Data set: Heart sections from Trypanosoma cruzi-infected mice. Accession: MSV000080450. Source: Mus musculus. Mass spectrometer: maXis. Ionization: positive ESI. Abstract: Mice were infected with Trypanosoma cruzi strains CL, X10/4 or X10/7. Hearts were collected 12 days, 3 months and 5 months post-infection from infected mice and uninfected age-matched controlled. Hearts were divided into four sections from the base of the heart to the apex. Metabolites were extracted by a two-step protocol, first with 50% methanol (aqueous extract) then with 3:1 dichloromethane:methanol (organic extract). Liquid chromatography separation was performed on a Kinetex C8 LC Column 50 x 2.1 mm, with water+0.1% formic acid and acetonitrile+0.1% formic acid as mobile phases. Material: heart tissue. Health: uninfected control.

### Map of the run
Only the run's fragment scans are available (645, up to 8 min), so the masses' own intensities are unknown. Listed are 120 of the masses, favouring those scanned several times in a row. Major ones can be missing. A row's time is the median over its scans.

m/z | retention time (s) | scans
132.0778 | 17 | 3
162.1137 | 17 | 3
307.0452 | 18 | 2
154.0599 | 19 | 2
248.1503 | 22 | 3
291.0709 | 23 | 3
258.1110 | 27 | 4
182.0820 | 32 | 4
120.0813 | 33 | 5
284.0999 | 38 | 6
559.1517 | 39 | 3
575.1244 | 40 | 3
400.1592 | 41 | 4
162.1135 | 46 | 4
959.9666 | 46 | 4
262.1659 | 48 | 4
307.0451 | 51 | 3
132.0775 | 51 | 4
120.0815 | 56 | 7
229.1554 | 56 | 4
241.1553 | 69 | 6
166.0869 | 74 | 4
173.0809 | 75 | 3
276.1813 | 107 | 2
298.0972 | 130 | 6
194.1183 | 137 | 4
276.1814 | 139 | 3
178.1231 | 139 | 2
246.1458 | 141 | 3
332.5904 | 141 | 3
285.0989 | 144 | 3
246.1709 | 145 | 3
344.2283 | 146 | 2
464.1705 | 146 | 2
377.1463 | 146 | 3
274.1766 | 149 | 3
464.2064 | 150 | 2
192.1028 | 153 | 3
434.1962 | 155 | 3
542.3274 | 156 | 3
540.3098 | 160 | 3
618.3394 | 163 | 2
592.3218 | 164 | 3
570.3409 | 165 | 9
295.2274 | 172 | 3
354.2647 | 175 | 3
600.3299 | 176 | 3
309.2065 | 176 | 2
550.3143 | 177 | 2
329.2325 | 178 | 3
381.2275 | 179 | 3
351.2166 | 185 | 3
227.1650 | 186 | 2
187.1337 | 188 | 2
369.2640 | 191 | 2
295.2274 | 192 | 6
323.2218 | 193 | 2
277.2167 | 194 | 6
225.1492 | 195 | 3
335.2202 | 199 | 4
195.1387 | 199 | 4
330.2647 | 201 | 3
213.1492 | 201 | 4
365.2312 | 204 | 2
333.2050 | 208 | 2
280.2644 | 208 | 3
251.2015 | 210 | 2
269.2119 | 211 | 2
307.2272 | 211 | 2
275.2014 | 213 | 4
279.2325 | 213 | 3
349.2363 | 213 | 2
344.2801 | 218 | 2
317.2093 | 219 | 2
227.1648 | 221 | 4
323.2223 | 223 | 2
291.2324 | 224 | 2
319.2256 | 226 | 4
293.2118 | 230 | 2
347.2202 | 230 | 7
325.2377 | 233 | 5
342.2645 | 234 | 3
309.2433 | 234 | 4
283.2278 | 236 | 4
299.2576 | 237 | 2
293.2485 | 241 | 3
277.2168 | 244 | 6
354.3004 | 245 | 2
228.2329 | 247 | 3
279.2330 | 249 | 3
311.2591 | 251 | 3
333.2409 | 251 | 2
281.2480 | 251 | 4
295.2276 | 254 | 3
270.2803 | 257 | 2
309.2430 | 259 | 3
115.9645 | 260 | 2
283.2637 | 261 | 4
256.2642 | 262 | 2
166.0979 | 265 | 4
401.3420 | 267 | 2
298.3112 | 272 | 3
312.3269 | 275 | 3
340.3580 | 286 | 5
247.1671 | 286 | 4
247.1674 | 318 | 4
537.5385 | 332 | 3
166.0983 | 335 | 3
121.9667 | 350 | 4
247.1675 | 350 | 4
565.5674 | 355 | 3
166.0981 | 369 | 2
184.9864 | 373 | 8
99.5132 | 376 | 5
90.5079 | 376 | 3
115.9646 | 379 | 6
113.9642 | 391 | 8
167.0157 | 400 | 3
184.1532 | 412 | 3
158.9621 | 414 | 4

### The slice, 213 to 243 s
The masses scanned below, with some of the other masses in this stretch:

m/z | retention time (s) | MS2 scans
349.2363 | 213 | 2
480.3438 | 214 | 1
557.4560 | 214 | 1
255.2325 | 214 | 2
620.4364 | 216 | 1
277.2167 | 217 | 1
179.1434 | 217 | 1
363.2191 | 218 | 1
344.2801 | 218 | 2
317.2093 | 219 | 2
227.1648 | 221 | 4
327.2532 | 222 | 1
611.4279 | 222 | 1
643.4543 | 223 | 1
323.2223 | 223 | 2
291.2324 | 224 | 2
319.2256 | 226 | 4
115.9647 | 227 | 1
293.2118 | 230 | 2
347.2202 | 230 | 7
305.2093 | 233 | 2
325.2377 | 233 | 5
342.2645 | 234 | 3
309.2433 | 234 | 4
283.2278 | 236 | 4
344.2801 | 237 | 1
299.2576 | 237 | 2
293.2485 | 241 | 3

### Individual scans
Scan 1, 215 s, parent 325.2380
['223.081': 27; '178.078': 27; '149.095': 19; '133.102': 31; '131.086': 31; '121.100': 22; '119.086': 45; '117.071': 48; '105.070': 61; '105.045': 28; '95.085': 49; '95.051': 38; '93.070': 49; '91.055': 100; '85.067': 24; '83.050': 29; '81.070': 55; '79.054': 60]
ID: Ion formula C19H33O4+; adduct and structure open. Confidence 0.90.

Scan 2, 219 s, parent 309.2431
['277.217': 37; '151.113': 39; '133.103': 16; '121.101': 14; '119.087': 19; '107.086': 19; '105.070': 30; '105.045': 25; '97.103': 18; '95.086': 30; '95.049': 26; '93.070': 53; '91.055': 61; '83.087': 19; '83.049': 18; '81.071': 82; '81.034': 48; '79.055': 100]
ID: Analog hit: FA 18:3;O | [M+H]+ | delta +14.0157 | +CH2. So [M+H]+ of C19H32O3. The formula is firmer than the structure.

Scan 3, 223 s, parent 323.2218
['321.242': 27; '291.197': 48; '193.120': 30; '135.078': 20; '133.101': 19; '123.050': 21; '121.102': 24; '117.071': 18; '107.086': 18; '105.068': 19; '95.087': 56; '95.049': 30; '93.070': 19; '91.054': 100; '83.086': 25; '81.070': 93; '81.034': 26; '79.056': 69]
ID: Tentative composition C19H31O4+. Confidence 0.62.

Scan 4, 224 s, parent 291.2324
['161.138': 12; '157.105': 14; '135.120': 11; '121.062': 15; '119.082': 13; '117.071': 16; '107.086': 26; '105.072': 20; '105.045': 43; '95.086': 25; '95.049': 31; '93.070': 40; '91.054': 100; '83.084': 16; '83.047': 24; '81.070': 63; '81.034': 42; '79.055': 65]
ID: Ion formula C19H31O2+; adduct and structure open. Confidence 1.00.

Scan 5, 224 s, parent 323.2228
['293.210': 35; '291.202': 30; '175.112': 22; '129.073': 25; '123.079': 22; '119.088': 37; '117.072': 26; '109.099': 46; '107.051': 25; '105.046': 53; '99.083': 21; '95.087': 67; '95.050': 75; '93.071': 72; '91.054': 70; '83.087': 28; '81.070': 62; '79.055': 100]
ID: Ion formula C19H31O4+; adduct and structure open. Confidence 1.00.

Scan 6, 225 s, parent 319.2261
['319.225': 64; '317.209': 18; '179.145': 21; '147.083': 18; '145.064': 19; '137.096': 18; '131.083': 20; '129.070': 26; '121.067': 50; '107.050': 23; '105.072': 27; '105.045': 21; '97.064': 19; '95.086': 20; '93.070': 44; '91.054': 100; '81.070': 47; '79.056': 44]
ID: Ion formula C20H31O3+; adduct and structure open. Confidence 1.00.

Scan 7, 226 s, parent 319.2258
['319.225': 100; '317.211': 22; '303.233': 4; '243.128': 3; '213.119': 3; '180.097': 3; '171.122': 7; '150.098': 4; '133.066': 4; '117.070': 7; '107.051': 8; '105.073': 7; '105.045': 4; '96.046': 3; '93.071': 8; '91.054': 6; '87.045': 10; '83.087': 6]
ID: Tentative composition C20H31O3+.

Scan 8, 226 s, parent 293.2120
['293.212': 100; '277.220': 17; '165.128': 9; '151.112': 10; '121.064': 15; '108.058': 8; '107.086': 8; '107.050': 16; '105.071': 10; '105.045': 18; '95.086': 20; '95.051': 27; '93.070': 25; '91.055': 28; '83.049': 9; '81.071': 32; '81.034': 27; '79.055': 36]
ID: Ion formula C18H29O3+; adduct and structure open. Confidence 1.00.

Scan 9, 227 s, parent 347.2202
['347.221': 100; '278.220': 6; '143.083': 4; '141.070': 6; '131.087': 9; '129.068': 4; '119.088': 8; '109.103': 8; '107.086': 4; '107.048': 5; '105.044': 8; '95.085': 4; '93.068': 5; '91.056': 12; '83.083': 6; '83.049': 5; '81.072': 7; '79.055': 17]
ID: C19H32NaO4+; most likely C19H32O4 as [M+Na]+. No structure assigned. Another ion of the same compound would help confirm this. Confidence 0.85.

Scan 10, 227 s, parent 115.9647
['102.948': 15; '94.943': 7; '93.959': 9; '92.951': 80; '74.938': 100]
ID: Likely nickel adduct ion: NiC2H4NO+. Confidence 0.58.

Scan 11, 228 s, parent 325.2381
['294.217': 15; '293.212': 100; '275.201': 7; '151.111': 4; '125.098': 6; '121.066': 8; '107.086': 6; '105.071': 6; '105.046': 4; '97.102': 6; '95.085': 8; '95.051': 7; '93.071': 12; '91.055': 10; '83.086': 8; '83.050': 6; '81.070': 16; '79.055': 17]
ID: Elutes with scan 9, and the two masses fit one molecule, C19H32O4, as [M+Na]+ there and [M+H]+ here. Tentatively the lipid FA 18:3;O2 methyl ester (C19H32O4, [M+H]+). Confidence 0.50.

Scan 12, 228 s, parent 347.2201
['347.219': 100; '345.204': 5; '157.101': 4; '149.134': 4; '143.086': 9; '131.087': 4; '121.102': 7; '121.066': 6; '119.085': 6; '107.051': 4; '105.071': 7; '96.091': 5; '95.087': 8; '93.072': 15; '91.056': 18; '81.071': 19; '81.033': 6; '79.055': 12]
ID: Elutes with scan 11, and together they fit one molecule, C19H32O4, as [M+H]+ there and [M+Na]+ here. Without that clue: Ion formula C21H31O4+; adduct and structure open. This scan alone may not settle the call. Confidence 0.93.

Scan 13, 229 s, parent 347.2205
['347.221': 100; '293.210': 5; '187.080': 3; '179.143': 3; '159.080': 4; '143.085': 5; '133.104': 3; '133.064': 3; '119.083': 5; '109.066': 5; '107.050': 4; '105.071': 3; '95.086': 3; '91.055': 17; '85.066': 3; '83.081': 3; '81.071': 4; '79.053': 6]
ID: Comes out with scan 11, and together they fit one molecule, C19H32O4, as [M+H]+ there and [M+Na]+ here. Without that clue: Ion formula C21H31O4+; adduct and structure open. This scan alone may not settle the call. Confidence 0.95.

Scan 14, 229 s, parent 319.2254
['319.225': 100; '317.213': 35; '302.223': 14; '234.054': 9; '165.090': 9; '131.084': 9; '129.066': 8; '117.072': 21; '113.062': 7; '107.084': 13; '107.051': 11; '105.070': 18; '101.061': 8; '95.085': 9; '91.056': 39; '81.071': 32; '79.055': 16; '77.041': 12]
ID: Ion formula C20H31O3+; adduct and structure open.

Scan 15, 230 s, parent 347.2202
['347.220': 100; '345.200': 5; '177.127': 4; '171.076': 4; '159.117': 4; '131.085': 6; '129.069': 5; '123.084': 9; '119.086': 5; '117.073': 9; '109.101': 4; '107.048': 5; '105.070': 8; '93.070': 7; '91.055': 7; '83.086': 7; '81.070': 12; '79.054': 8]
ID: Comes out with scan 11, and the two masses fit one molecule, C19H32O4, as [M+H]+ there and [M+Na]+ here. The ion is then C19H32NaO4+.

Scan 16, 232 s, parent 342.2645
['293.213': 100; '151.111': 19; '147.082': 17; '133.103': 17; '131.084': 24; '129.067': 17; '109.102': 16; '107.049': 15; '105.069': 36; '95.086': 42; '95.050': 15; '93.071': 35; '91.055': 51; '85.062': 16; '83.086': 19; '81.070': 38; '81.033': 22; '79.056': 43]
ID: Comes out with scan 11, and the two masses fit one molecule, C19H32O4, as [M+H]+ there and [M+NH4]+ here. That would make the ion C19H36NO4+.

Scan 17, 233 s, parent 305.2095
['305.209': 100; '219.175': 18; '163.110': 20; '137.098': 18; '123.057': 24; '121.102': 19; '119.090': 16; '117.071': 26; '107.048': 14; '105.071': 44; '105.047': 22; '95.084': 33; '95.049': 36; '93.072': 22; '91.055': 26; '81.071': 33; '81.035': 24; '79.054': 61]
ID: Tentative composition C19H29O3+. Confidence 0.87.
Ranked candidates for C19H28O3 [M+H]+: 19-Hydroxytestosterone, CC12CCC3C(CCC4=CC(=O)CCC43CO)C1CCC2O: 0.25 | not listed: 0.75

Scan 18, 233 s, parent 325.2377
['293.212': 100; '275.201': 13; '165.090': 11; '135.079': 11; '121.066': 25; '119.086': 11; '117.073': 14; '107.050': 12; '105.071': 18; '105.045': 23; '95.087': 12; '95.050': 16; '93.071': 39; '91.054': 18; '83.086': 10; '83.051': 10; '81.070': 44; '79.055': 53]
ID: Comes out with scan 9, and together they fit one molecule, C19H32O4, as [M+Na]+ there and [M+H]+ here. The ion is then C19H33O4+.

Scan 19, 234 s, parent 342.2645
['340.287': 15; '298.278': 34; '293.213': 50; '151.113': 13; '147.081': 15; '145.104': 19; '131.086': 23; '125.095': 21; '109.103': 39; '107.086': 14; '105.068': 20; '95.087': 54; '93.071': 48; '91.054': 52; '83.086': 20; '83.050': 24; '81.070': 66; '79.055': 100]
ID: Elutes with scan 11, and the two masses fit one molecule, C19H32O4, as [M+H]+ there and [M+NH4]+ here. So this ion is probably C19H36NO4+.

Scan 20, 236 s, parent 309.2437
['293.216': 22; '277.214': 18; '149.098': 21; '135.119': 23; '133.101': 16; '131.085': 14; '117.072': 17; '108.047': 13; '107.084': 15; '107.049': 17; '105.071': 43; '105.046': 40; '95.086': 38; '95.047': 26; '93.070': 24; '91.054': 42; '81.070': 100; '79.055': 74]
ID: Ion formula C19H33O3+; adduct and structure open. Confidence 1.00. Class: Fatty Acyls.

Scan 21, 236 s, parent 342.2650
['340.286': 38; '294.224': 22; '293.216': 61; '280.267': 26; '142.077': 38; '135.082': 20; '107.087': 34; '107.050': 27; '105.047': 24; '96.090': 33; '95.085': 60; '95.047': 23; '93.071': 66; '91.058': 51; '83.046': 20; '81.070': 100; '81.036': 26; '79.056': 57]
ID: Appears at about the same time as scan 11, and the two masses fit one molecule, C19H32O4, as [M+H]+ there and [M+NH4]+ here. That would make the ion C19H36NO4+.

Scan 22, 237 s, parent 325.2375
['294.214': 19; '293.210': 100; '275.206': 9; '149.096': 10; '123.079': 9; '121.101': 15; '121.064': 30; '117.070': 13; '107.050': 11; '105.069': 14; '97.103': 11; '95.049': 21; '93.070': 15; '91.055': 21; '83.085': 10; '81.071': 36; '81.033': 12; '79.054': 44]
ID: Elutes with scan 9, and together they fit one molecule, C19H32O4, as [M+Na]+ there and [M+H]+ here. So this ion is probably C19H33O4+.

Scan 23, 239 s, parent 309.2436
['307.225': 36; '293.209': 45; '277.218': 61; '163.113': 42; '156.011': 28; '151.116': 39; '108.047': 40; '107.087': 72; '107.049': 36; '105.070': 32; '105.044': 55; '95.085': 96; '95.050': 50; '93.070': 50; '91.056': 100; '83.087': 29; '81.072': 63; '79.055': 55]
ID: Tentative composition C19H33O3+. Confidence 0.57.

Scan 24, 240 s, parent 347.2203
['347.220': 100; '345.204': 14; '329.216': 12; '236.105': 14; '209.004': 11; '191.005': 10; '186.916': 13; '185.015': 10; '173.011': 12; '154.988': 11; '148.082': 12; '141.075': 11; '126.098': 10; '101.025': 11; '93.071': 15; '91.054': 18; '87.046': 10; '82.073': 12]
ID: This mass peaks at the same time as that of scan 11, and together they fit one molecule, C19H32O4, as [M+H]+ there and [M+Na]+ here. From this scan alone: Tentative composition C21H31O4+. This scan alone may not settle the call.

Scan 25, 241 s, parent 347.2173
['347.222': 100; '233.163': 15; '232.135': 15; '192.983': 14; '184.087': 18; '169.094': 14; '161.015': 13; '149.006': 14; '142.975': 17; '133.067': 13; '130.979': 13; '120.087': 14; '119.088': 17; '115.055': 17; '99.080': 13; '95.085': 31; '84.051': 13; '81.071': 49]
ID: This mass peaks at the same time as that of scan 11, and together they fit one molecule, C19H32O4, as [M+H]+ there and [M+Na]+ here. Going by this scan only: Fragments with one fitting formula: 81.071 C6H9+.

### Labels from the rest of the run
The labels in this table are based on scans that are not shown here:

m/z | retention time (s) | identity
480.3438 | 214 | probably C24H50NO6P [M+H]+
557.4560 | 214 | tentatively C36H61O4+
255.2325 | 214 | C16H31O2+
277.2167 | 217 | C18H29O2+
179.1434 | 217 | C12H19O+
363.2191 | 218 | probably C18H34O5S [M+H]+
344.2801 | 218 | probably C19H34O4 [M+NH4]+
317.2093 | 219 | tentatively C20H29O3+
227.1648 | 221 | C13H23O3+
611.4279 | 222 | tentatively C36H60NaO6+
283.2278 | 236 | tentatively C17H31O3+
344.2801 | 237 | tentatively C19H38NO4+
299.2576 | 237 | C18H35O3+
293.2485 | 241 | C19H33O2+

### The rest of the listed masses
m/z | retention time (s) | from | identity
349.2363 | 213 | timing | probably [M+Na]+ of the molecule that gives 344.2801 (C19H34O4)
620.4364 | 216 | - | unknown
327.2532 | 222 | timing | probably [M+H]+ of the molecule that gives 344.2801 (C19H34O4)
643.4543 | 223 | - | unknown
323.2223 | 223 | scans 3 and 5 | tentatively C19H31O4+
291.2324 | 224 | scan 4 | C19H31O2+
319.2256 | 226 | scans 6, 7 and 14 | C20H31O3+
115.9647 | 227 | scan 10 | probably a nickel adduct ion
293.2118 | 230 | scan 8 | C18H29O3+
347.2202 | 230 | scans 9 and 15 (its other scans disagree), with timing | probably [M+Na]+ of the molecule that gives 325.2377 (tentatively FA 18:3;O2 methyl ester)
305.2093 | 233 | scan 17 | tentatively C19H29O3+
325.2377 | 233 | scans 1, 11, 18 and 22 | tentatively FA 18:3;O2 methyl ester, C19H32O4 [M+H]+
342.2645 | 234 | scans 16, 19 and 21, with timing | probably [M+NH4]+ of the molecule that gives 325.2377 (tentatively FA 18:3;O2 methyl ester)
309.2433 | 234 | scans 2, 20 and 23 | probably C19H32O3 [M+H]+

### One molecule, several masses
- At 218 s, 3 masses probably come from one molecule, C19H34O4: 344.2801 [M+NH4]+, 327.2532 [M+H]+ and 349.2363 [M+Na]+.
- At 233 s, 3 masses probably come from one molecule, tentatively FA 18:3;O2 methyl ester (C19H32O4): 325.2377 [M+H]+, 347.2202 [M+Na]+ and 342.2645 [M+NH4]+.